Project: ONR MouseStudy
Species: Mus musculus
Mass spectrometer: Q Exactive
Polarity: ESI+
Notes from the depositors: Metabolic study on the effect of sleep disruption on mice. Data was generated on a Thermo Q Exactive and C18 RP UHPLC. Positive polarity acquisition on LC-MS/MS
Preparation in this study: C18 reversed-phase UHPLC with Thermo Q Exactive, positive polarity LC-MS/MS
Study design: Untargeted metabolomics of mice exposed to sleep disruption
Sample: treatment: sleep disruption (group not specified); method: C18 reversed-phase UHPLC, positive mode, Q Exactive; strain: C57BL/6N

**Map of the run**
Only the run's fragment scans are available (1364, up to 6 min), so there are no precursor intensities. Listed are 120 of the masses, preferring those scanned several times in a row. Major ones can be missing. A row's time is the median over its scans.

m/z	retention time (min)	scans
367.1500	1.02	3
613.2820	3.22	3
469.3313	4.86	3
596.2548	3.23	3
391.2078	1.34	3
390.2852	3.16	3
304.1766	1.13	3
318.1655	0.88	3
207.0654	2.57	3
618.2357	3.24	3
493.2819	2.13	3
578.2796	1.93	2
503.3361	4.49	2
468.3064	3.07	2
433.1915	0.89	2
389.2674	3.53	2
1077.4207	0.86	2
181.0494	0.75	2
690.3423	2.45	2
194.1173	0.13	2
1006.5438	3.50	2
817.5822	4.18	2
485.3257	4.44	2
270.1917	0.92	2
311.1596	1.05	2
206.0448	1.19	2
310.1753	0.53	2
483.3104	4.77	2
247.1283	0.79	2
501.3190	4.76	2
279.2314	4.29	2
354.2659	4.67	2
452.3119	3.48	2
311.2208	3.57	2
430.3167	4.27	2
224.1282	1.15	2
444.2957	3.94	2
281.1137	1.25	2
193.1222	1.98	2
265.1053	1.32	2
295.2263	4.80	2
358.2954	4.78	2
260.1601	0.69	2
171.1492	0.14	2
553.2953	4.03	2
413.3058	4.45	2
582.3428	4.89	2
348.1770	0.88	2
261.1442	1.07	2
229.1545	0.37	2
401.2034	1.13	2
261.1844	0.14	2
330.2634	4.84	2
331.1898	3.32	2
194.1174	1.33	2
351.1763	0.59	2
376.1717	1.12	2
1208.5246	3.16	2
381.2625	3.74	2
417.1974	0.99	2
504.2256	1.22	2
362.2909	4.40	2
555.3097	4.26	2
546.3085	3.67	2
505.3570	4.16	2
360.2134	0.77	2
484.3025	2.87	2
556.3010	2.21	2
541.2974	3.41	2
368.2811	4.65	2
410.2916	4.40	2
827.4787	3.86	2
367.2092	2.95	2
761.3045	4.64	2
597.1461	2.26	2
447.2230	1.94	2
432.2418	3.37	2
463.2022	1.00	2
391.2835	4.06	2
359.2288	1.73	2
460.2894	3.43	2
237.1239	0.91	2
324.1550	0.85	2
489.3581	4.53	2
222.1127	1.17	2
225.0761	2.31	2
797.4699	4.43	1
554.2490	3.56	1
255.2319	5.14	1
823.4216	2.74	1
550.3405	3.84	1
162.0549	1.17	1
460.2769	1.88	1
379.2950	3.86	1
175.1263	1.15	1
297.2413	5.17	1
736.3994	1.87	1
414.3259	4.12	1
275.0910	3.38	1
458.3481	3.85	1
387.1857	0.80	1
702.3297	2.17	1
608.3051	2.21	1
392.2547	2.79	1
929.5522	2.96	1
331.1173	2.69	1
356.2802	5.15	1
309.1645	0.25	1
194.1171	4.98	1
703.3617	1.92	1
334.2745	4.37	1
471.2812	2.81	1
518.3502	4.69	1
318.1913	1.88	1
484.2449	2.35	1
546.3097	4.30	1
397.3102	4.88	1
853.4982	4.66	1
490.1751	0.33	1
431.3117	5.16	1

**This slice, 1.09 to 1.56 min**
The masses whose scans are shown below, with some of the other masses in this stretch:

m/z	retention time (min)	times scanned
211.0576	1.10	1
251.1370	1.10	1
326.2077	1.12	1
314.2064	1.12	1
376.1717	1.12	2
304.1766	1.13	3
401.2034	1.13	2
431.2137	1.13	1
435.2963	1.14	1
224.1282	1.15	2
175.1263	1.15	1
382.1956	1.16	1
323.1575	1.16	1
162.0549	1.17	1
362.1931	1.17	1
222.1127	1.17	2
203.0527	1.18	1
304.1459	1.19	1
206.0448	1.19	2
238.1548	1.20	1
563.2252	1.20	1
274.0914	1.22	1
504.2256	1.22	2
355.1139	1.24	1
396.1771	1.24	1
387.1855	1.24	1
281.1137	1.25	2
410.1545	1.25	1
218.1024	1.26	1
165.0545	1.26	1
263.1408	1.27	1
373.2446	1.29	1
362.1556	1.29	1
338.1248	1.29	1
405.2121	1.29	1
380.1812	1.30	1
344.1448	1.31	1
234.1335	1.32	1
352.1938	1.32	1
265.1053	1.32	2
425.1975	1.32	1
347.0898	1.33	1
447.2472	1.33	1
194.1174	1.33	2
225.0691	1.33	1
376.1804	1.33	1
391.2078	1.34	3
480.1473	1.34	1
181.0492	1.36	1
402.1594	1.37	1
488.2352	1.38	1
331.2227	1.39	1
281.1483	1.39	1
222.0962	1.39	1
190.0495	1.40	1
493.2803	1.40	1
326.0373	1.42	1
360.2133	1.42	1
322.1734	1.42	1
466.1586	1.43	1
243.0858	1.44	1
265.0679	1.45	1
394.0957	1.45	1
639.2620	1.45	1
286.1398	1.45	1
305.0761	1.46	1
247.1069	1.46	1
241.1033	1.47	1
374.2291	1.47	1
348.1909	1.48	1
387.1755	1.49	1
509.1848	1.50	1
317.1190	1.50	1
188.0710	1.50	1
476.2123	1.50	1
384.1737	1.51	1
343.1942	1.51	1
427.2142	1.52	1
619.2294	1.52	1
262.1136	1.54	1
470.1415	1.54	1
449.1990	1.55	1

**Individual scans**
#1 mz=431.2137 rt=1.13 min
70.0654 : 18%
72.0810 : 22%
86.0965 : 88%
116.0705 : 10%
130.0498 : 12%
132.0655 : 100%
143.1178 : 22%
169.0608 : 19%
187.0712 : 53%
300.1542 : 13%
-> Ion C18H31N4O8+, likely [M+H]+ of C18H30N4O8; structure open. Estimated probability 0.96.
Peak formulas, by exact mass:
70.0654 C4H8N+
72.0810 C4H10N+
86.0965 C5H12N+
116.0705 C5H10NO2+
130.0498 C5H8NO3+
132.0655 C5H10NO3+
143.1178 C7H15N2O+
169.0608 C7H9N2O3+
187.0712 C7H11N2O4+
300.1542 C13H22N3O5+

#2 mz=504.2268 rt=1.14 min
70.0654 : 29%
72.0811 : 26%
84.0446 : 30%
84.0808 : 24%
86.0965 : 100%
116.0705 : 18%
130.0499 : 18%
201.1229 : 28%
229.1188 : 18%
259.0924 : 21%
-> Tentative composition C20H34N5O10+. Estimated probability 0.75.
Peak formulas, by exact mass:
70.0654 C4H8N+
72.0811 C4H10N+
84.0446 C4H6NO+
84.0808 C5H10N+
86.0965 C5H12N+
116.0705 C5H10NO2+
130.0499 C5H8NO3+
201.1229 C9H17N2O3+
229.1188 C10H17N2O4+
259.0924 C10H15N2O6+

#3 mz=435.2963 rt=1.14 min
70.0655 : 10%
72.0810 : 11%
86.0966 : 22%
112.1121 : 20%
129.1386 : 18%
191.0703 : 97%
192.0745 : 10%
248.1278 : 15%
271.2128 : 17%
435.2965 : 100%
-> Tentative composition C23H39N4O4+. A better scan would help confirm this. Estimated probability 0.71.
Peak formulas, by exact mass:
70.0655 C4H8N+
72.0810 C4H10N+
86.0966 C5H12N+
112.1121 C7H14N+
129.1386 C7H17N2+
191.0703 C11H11O3+
248.1278 C14H18NO3+
271.2128 C13H27N4O2+
435.2965 C23H39N4O4+ precursor

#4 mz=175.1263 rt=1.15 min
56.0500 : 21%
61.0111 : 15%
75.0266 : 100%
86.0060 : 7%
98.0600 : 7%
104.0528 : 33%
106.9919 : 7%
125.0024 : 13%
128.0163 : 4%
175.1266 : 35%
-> Tentative composition C8H19N2S+. Estimated probability 0.73.
Structure candidates for C8H18N2S [M+H]+, most likely first:
N-(2-methylsulfanylethyl)piperidin-4-amine, CSCCNC1CCNCC1 0.39
something else 0.61
Peak formulas, by exact mass:
56.0500 C3H6N+
61.0111 C2H5S+
75.0266 C3H7S+
86.0060 C3H4NS+
104.0528 C4H10NS+ loss of C4H9N
175.1266 C8H19N2S+ precursor

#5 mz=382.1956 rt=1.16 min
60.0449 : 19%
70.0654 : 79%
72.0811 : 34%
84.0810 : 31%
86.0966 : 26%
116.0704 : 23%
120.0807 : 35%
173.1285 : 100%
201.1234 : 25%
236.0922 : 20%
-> Ion C18H28N3O6+, likely [M+H]+ of C18H27N3O6; structure open. Estimated probability 0.86.
Peak formulas, by exact mass:
60.0449 C2H6NO+
70.0654 C4H8N+
72.0811 C4H10N+
84.0810 C5H10N+
86.0966 C5H12N+
116.0704 C5H10NO2+
120.0807 C8H10N+
173.1285 C8H17N2O2+
201.1234 C9H17N2O3+
236.0922 C12H14NO4+

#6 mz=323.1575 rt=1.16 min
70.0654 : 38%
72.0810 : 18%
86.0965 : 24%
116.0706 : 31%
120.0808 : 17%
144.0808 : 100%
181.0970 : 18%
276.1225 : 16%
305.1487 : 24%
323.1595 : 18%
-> Tentative composition C16H23N2O5+. Estimated probability 0.65.
Peak formulas, by exact mass:
70.0654 C4H8N+
72.0810 C4H10N+
86.0965 C5H12N+
116.0706 C5H10NO2+
120.0808 C8H10N+
144.0808 C10H10N+
181.0970 C9H13N2O2+
276.1225 C15H18NO4+ loss of CH5NO
305.1487 C16H21N2O4+ loss of H2O
323.1595 C16H23N2O5+ precursor

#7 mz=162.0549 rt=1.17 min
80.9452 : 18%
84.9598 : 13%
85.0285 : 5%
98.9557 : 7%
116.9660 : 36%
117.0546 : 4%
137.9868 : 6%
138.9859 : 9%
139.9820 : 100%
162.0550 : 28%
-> Reads as magnesium adduct ion (MgC3H12N3OS+). Estimated probability 0.56.

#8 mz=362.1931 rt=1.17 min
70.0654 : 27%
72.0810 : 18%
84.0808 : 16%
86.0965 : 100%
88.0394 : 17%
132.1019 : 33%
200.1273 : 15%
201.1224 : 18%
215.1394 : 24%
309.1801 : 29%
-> Fragments with one fitting formula: 88.0394 C3H6NO2+, 86.0965 C5H12N+, 84.0808 C5H10N+, 72.0810 C4H10N+, 70.0654 C4H8N+.

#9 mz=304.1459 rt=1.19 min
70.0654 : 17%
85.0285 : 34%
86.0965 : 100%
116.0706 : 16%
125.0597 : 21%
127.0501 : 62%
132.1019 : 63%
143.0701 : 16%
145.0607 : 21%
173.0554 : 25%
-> Fragments with one fitting formula: 116.0706 C5H10NO2+, 86.0965 C5H12N+, 85.0285 C4H5O2+, 70.0654 C4H8N+.

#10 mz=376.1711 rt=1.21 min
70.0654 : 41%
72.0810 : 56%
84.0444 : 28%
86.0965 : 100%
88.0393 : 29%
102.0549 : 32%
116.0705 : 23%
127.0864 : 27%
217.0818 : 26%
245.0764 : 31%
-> Ion C15H26N3O8+, likely [M+H]+ of C15H25N3O8; structure open. Estimated probability 0.98.
Structure candidates for C15H25N3O8 [M+H]+, most likely first:
Asp-Glu-Ile, CCC(C)C(NC(=O)C(CCC(=O)O)NC(=O)C(N)CC(=O)O)C(=O)O 0.06
Leu-Asp-Glu, CC(C)CC(N)C(=O)NC(CC(=O)O)C(=O)NC(CCC(=O)O)C(=O)O 0.05
something else 0.89
Peak formulas, by exact mass:
70.0654 C4H8N+
72.0810 C4H10N+
84.0444 C4H6NO+
86.0965 C5H12N+
88.0393 C3H6NO2+
102.0549 C4H8NO2+
116.0705 C5H10NO2+
127.0864 C6H11N2O+
217.0818 C8H13N2O5+
245.0764 C9H13N2O6+

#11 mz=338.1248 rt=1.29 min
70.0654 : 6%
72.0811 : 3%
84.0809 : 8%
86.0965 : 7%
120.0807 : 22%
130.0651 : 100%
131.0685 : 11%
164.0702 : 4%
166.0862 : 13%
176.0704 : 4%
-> Ion C16H20NO7+, likely [M+H]+ of C16H19NO7; structure open. Estimated probability 0.95.
Structure candidates for C16H19NO7 [M+H]+, most likely first:
1-DL-(Indole-3-acetyl)-myo-inositol, O=C(Cc1c[nH]c2ccccc12)OC1C(O)C(O)C(O)C(O)C1O 0.22
Iaa-glucose, O=C(Cc1c[nH]c2ccccc12)OC1OC(CO)C(O)C(O)C1O 0.11
something else 0.67
Peak formulas, by exact mass:
70.0654 C4H8N+
84.0809 C5H10N+
86.0965 C5H12N+
120.0807 C8H10N+
130.0651 C9H8N+
166.0862 C9H12NO2+
176.0704 C10H10NO2+

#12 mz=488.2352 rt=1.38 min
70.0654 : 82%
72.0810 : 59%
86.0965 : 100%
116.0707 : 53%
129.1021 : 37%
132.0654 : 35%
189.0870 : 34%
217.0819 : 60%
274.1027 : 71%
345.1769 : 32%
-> Ion C20H34N5O9+, likely [M+H]+ of C20H33N5O9; structure open. Estimated probability 0.97. Likely class: Polypeptides.
Structure candidates for C20H33N5O9 [M+H]+, most likely first:
CC(C)C(NC(=O)CNC(=O)C(CCC(=O)O)NC(=O)C(N)CO)C(=O)N1CCCC1C(=O)O (in silico) 0.15
something else 0.85
Peak formulas, by exact mass:
70.0654 C4H8N+
72.0810 C4H10N+
86.0965 C5H12N+
116.0707 C5H10NO2+
129.1021 C6H13N2O+
132.0654 C5H10NO3+
189.0870 C7H13N2O4+
217.0819 C8H13N2O5+
274.1027 C10H16N3O6+
345.1769 C14H25N4O6+

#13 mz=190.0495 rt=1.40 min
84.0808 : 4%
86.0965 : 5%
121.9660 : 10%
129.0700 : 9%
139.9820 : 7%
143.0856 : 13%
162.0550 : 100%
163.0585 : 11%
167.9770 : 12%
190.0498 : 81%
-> Tentatively Kynurenic acid, O=C(O)c1cc(=O)c2ccccc2[nH]1 (C10H7NO3, [M+H]+). Estimated probability 0.59. Likely class: Quinolines and derivatives.
Structure candidates for C10H7NO3 [M+H]+, most likely first:
Kynurenic acid, O=C(O)c1cc(=O)c2ccccc2[nH]1 0.59
something else 0.41
Peak formulas, by exact mass:
162.0550 C9H8NO2+ loss of CO
190.0498 C10H8NO3+ precursor

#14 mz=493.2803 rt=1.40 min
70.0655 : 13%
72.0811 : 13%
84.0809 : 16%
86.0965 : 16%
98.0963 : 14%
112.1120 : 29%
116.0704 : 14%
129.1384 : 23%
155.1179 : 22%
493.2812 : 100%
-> [M+H]+ of C28H36N4O4; a weak lead is O=C1C2c3cc(ccc3OC2c2ccc(O)cc2)C2CC(O)=NCCCN1CCCCNCCCN2 or something close to it. Estimated probability 0.52.
Structure candidates for C28H36N4O4 [M+H]+, most likely first:
O=C1C2c3cc(ccc3OC2c2ccc(O)cc2)C2CC(O)=NCCCN1CCCCNCCCN2 0.41
O=C1CC2NCCCNCCCCN(CCCN1)C(=O)C=Cc1ccc(O)c(c1)Oc1ccc2cc1 0.09
O=C1CC2NCCCNCCCCN(CCCN1)C(=O)C1c3c(cccc32)OC1c1ccc(O)cc1 0.06
something else 0.44
Peak formulas, by exact mass:
70.0655 C4H8N+
72.0811 C4H10N+
84.0809 C5H10N+
86.0965 C5H12N+
98.0963 C6H12N+
112.1120 C7H14N+
116.0704 C5H10NO2+
129.1384 C7H17N2+
155.1179 C8H15N2O+
493.2812 C28H37N4O4+ precursor

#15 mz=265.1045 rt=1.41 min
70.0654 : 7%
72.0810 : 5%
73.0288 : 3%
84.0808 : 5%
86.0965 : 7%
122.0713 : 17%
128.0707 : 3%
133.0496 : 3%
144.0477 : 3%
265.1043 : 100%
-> Formula candidates: C10H13N6O3+, score 0.85. Top candidate: [M+H]+ of C10H12N6O3. Assuming C10H13N6O3+: assigned ions: 128.0707 C6H10NO2+, 122.0713 C6H8N3+, 84.0808 C5H10N+, 73.0288 C3H5O2+, 72.0810 C4H10N+, 70.0654 C4H8N+.

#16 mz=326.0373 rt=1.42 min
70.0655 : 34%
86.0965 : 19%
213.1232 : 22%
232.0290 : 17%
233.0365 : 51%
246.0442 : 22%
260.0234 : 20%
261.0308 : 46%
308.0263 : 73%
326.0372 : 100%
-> [M+H]+ of C11H11N5O3S2, probably Urothion, CSc1c(C(O)CO)sc2nc3nc(N)[nH]c(=O)c3nc12. Estimated probability 0.76. Likely class: Pteridines and derivatives.
Structure candidates for C11H11N5O3S2 [M+H]+, most likely first:
Urothion, CSc1c(C(O)CO)sc2nc3nc(N)[nH]c(=O)c3nc12 0.76
something else 0.24
Peak formulas, by exact mass:
70.0655 C4H8N+
232.0290 C9H6N5OS+ loss of C2H6O2S
233.0365 C9H7N5OS+•
246.0442 C10H8N5OS+ loss of CH4O2S
260.0234 C10H6N5O2S+
261.0308 C10H7N5O2S+•
308.0263 C11H10N5O2S2+ loss of H2O
326.0372 C11H12N5O3S2+ precursor

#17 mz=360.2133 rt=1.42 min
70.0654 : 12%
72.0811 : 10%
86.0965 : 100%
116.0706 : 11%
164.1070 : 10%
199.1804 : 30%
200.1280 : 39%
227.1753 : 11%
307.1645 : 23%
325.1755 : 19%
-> [M+H]+ of C16H29N3O6; a weak lead is Leu-Leu-Asp, CC(C)CC(N)C(=O)NC(CC(C)C)C(=O)NC(CC(=O)O)C(=O)O or something close to it. Estimated probability 0.51.
Structure candidates for C16H29N3O6 [M+H]+, most likely first:
Leu-Leu-Asp, CC(C)CC(N)C(=O)NC(CC(C)C)C(=O)NC(CC(=O)O)C(=O)O 0.30
Leu-Ile-Asp, CCC(C)C(NC(=O)C(N)CC(C)C)C(=O)NC(CC(=O)O)C(=O)O 0.07
Ile-Leu-Asp, CCC(C)C(N)C(=O)NC(CC(C)C)C(=O)NC(CC(=O)O)C(=O)O 0.05
Ile-Ile-Asp, CCC(C)C(N)C(=O)NC(C(=O)NC(CC(=O)O)C(=O)O)C(C)CC 0.05
something else 0.53
Peak formulas, by exact mass:
70.0654 C4H8N+
72.0811 C4H10N+
86.0965 C5H12N+
116.0706 C5H10NO2+
164.1070 C10H14NO+
199.1804 C11H23N2O+
200.1280 C10H18NO3+
227.1753 C12H23N2O2+
307.1645 C16H23N2O4+ loss of 2 H2O + NH3
325.1755 C16H25N2O5+ loss of H2O + NH3

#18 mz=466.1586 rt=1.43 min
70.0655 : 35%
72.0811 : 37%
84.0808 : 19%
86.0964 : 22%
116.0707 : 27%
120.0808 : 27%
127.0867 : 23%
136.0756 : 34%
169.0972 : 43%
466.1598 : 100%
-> Formula candidates: C17H29N3O10P+, score 0.39. Fragments with one fitting formula: 127.0867 C6H11N2O+, 120.0808 C8H10N+, 116.0707 C5H10NO2+, 86.0964 C5H12N+, 84.0808 C5H10N+, 72.0811 C4H10N+, 70.0655 C4H8N+.

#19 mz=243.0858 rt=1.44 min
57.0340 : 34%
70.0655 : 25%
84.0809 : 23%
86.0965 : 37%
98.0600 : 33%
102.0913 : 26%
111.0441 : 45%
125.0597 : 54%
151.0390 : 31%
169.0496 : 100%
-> Neutral losses: C5H8O4 to 111.0441. Fragments with one fitting formula: 84.0809 C5H10N+, 70.0655 C4H8N+, 57.0340 C3H5O+.

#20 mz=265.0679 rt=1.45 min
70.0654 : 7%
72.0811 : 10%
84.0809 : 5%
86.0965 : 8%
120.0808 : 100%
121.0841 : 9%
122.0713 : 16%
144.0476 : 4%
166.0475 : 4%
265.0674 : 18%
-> Fragments with one fitting formula: 122.0713 C6H8N3+, 86.0965 C5H12N+, 84.0809 C5H10N+.

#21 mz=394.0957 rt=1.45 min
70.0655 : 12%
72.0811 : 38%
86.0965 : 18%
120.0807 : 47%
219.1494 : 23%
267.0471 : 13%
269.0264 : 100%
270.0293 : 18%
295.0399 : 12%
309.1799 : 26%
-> Fragments with one fitting formula: 120.0807 C8H10N+, 86.0965 C5H12N+, 72.0811 C4H10N+, 70.0655 C4H8N+.

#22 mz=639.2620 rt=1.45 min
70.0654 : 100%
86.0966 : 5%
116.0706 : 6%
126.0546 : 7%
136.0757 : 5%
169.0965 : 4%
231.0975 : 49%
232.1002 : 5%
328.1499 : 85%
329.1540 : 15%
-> Fragments with one fitting formula: 116.0706 C5H10NO2+, 70.0654 C4H8N+.

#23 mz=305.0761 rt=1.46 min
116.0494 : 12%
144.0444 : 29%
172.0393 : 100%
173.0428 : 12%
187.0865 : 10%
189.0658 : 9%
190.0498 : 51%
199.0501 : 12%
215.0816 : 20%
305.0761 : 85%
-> [M+H]+ of C14H12N2O6; a weak lead is 2-(2-oxo-1,2-dihydroquinoline-4-carboxamido)succinic acid, O=C(O)CC(NC(=O)c1cc(O)nc2ccccc12)C(=O)O or something close to it. Estimated probability 0.51. Likely class: Carboxylic acids and derivatives.
Structure candidates for C14H12N2O6 [M+H]+, most likely first:
2-(2-oxo-1,2-dihydroquinoline-4-carboxamido)succinic acid, O=C(O)CC(NC(=O)c1cc(O)nc2ccccc12)C(=O)O 0.30
something else 0.70
Peak formulas, by exact mass:
116.0494 C8H6N+
144.0444 C9H6NO+
172.0393 C10H6NO2+
187.0865 C11H11N2O+
189.0658 C10H9N2O2+
190.0498 C10H8NO3+
199.0501 C11H7N2O2+
215.0816 C12H11N2O2+ loss of C2H2O4
305.0761 C14H13N2O6+ precursor

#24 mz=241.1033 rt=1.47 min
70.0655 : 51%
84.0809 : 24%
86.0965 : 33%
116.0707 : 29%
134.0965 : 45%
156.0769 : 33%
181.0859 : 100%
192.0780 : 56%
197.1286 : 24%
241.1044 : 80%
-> Not annotated.

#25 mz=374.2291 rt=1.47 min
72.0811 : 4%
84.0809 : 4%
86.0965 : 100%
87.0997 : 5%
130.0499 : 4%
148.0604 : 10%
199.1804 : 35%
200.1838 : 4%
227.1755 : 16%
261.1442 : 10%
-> [M+H]+ of C17H31N3O6; a weak lead is Ile-Ile-Glu, CCC(C)C(N)C(=O)NC(C(=O)NC(CCC(=O)O)C(=O)O)C(C)CC or something close to it. Estimated probability 0.51.
Structure candidates for C17H31N3O6 [M+H]+, most likely first:
Ile-Ile-Glu, CCC(C)C(N)C(=O)NC(C(=O)NC(CCC(=O)O)C(=O)O)C(C)CC 0.17
Leu-Leu-Glu, CC(C)CC(N)C(=O)NC(CC(C)C)C(=O)NC(CCC(=O)O)C(=O)O 0.10
Ile-Leu-Glu, CCC(C)C(N)C(=O)NC(CC(C)C)C(=O)NC(CCC(=O)O)C(=O)O 0.07
Leu-Ile-Glu, CCC(C)C(NC(=O)C(N)CC(C)C)C(=O)NC(CCC(=O)O)C(=O)O 0.05
something else 0.61
Peak formulas, by exact mass:
86.0965 C5H12N+
148.0604 C5H10NO4+
199.1804 C11H23N2O+
227.1755 C12H23N2O2+
261.1442 C11H21N2O5+

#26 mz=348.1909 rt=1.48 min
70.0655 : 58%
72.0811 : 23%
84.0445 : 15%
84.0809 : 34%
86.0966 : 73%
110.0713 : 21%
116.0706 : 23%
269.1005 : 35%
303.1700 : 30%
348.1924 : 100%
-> Tentative composition C18H26N3O4+. Another ion of the same compound would help confirm this. Estimated probability 0.90.
Peak formulas, by exact mass:
70.0655 C4H8N+
72.0811 C4H10N+
84.0445 C4H6NO+
84.0809 C5H10N+
86.0966 C5H12N+
110.0713 C5H8N3+
116.0706 C5H10NO2+
303.1700 C17H23N2O3+ loss of CH3NO
348.1924 C18H26N3O4+ precursor

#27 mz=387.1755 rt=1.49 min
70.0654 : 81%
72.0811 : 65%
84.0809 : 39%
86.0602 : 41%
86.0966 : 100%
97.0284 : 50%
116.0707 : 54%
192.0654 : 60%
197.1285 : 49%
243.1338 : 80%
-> Formula candidates: C17H27N2O8+, score 0.65. Top candidate: [M+H]+ of C17H26N2O8. Assuming C17H27N2O8+: fragment formulas: 243.1338 C11H19N2O4+, 197.1285 C10H17N2O2+, 192.0654 C10H10NO3+, 116.0707 C5H10NO2+, 97.0284 C5H5O2+, 86.0966 C5H12N+, 86.0602 C4H8NO+, 84.0809 C5H10N+, 72.0811 C4H10N+, 70.0654 C4H8N+.

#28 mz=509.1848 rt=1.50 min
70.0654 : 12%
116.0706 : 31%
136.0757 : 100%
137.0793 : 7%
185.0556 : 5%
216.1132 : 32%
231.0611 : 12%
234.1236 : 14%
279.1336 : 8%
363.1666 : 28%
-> Ion C22H29N4O10+, likely [M+H]+ of C22H28N4O10; structure open. Estimated probability 0.97.
Structure candidates for C22H28N4O10 [M+H]+, most likely first:
NC(CC(=O)O)C(=O)NC(CC(=O)O)C(=O)NC(Cc1ccc(O)cc1)C(=O)N1CCCC1C(=O)O (in silico) 0.19
something else 0.81
Peak formulas, by exact mass:
70.0654 C4H8N+
116.0706 C5H10NO2+
136.0757 C8H10NO+
185.0556 C7H9N2O4+
216.1132 C12H14N3O+
231.0611 C8H11N2O6+
234.1236 C12H16N3O2+
279.1336 C14H19N2O4+

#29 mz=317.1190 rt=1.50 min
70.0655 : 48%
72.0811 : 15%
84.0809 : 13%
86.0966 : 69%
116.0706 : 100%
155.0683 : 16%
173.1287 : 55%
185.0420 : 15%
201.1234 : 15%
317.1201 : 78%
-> Fragments with one fitting formula: 116.0706 C5H10NO2+, 86.0966 C5H12N+, 84.0809 C5H10N+, 72.0811 C4H10N+, 70.0655 C4H8N+.

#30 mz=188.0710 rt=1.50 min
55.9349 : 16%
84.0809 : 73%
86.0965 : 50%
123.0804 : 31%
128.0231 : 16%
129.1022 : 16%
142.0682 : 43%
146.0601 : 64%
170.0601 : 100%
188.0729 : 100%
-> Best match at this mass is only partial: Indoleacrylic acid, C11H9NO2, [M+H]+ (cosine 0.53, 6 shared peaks). Formula candidates: C11H10NO2+, score 0.86. Assuming C11H10NO2+: fragments: 170.0601 C11H8NO+, 146.0601 C9H8NO+. Neutral losses: H2O to 170.0601, C2H2O to 146.0601.

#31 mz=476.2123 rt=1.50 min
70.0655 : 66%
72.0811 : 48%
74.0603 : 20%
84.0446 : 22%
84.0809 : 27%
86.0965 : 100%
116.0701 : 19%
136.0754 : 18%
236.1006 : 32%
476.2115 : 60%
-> Ion C20H31N5NaO7+, likely [M+Na]+ of C20H31N5O7; structure open. Estimated probability 0.89.
Peak formulas, by exact mass:
70.0655 C4H8N+
72.0811 C4H10N+
74.0603 C3H8NO+
84.0446 C4H6NO+
84.0809 C5H10N+
86.0965 C5H12N+
116.0701 C5H10NO2+
136.0754 C8H10NO+
236.1006 C9H15N3NaO3+
476.2115 C20H31N5NaO7+ precursor

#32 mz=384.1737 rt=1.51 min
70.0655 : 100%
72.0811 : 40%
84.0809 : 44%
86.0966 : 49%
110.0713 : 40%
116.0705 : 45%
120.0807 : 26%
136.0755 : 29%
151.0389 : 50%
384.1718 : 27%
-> Fragments with one fitting formula: 120.0807 C8H10N+, 116.0705 C5H10NO2+, 86.0966 C5H12N+, 84.0809 C5H10N+, 72.0811 C4H10N+, 70.0655 C4H8N+.

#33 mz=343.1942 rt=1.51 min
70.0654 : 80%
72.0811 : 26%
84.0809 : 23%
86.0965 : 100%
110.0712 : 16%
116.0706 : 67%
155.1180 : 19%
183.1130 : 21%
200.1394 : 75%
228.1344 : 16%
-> Fragments with one fitting formula: 116.0706 C5H10NO2+, 110.0712 C5H8N3+, 86.0965 C5H12N+, 84.0809 C5H10N+, 72.0811 C4H10N+, 70.0654 C4H8N+.

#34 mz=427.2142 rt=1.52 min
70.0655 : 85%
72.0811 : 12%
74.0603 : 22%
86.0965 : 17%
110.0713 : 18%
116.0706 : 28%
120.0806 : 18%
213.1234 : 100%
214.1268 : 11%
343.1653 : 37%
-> Tentative composition C17H32N4NaO7+. Another ion of the same compound would help confirm this. Estimated probability 0.51.
Peak formulas, by exact mass:
70.0655 C4H8N+
72.0811 C4H10N+
74.0603 C3H8NO+
86.0965 C5H12N+
110.0713 C5H8N3+
116.0706 C5H10NO2+
120.0806 C8H10N+
213.1234 C10H17N2O3+

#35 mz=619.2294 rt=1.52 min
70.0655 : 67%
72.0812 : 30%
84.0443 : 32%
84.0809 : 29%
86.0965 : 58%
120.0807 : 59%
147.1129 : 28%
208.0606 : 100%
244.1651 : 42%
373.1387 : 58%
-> Fragments with one fitting formula: 147.1129 C6H15N2O2+, 120.0807 C8H10N+, 86.0965 C5H12N+, 84.0809 C5H10N+, 84.0443 C4H6NO+, 72.0812 C4H10N+, 70.0655 C4H8N+.

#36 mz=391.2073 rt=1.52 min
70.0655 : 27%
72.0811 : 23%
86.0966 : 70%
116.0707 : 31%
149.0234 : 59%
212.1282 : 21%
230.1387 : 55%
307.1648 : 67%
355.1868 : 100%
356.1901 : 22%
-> Ion C17H31N2O8+, likely [M+H]+ of C17H30N2O8; structure open. A better scan would help confirm this. Estimated probability 0.75.
Structure candidates for C17H30N2O8 [M+H]+, most likely first:
CC(C)CC(NCC(=O)C(O)C(O)C(O)CO)C(=O)N1CCCC1C(=O)O (in silico) 0.11
something else 0.89
Peak formulas, by exact mass:
70.0655 C4H8N+
72.0811 C4H10N+
86.0966 C5H12N+
116.0707 C5H10NO2+
149.0234 C8H5O3+
212.1282 C11H18NO3+
230.1387 C11H20NO4+
307.1648 C16H23N2O4+
355.1868 C17H27N2O6+ loss of 2 H2O

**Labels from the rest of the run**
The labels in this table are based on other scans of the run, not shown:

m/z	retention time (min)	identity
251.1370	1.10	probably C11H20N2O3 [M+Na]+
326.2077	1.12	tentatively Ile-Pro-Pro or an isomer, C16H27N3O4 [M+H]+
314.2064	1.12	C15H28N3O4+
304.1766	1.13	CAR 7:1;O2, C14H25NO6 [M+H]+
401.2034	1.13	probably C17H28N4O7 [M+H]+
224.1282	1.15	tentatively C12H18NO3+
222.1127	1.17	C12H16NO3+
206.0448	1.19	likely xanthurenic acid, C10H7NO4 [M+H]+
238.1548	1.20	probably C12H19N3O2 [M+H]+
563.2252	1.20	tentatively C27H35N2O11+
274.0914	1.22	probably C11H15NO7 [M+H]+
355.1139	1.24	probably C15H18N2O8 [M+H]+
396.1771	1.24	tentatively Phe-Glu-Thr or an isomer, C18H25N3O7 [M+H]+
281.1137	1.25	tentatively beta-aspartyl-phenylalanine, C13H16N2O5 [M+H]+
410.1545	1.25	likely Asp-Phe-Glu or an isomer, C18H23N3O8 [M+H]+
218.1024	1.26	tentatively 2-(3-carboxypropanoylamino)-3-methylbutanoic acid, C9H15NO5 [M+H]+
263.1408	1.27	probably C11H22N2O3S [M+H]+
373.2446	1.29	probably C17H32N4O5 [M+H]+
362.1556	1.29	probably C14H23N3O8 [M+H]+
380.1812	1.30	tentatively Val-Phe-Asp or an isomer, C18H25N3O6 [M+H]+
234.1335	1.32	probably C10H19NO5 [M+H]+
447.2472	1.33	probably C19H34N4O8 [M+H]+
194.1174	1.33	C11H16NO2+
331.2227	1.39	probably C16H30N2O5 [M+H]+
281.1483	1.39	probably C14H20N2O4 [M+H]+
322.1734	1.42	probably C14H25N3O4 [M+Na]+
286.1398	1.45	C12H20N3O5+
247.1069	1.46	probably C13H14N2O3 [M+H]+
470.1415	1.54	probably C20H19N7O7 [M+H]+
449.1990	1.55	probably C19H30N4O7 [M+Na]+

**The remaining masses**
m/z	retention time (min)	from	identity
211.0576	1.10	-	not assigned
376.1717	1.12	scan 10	probably C15H25N3O8 [M+H]+
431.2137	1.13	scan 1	probably C18H30N4O8 [M+H]+
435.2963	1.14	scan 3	tentatively C23H39N4O4+
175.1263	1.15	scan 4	tentatively C8H19N2S+
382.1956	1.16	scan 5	probably C18H27N3O6 [M+H]+
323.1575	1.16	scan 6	tentatively C16H23N2O5+
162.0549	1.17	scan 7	probably a magnesium adduct ion
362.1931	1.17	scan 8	not assigned
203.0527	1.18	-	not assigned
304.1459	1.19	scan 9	not assigned
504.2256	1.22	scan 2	tentatively C20H34N5O10+
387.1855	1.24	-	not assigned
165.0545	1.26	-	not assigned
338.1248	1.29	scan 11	probably C16H19NO7 [M+H]+
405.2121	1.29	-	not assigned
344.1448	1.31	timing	probably [M+H-H2O]+ of the molecule that gives 362.1556 (C14H23N3O8)
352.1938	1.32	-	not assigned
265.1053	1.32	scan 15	not assigned
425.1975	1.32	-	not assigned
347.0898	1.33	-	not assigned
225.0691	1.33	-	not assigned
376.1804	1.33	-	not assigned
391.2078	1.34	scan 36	probably C17H30N2O8 [M+H]+
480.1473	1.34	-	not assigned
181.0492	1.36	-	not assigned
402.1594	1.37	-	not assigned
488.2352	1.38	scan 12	probably C20H33N5O9 [M+H]+
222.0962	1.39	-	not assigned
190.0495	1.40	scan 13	tentatively Kynurenic acid, C10H7NO3 [M+H]+
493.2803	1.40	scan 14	tentatively O=C1C2c3cc(ccc3OC2c2ccc(O)cc2)C2CC(O)=NCCCN1CCCCNCCCN2 or an isomer, C28H36N4O4 [M+H]+
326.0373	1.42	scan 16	likely Urothion, C11H11N5O3S2 [M+H]+
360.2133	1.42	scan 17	tentatively Leu-Leu-Asp or an isomer, C16H29N3O6 [M+H]+
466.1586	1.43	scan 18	not assigned
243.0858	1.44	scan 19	not assigned
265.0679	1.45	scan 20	not assigned
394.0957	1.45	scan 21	not assigned
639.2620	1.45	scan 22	not assigned
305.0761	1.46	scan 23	tentatively 2-(2-oxo-1,2-dihydroquinoline-4-carboxamido)succinic acid or an isomer, C14H12N2O6 [M+H]+
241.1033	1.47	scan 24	not assigned
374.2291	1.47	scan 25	tentatively Ile-Ile-Glu or an isomer, C17H31N3O6 [M+H]+
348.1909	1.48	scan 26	tentatively C18H26N3O4+
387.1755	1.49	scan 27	not assigned
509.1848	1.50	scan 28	probably C22H28N4O10 [M+H]+
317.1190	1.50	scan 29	not assigned
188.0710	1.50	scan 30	not assigned
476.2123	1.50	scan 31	probably C20H31N5O7 [M+Na]+
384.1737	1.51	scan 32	not assigned
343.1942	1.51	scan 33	not assigned
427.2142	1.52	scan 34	tentatively C17H32N4NaO7+
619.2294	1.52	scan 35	not assigned
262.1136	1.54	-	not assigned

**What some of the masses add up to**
- At 1.29 min, 2 masses probably come from one molecule, C14H23N3O8: 362.1556 [M+H]+ and 344.1448 [M+H-H2O]+.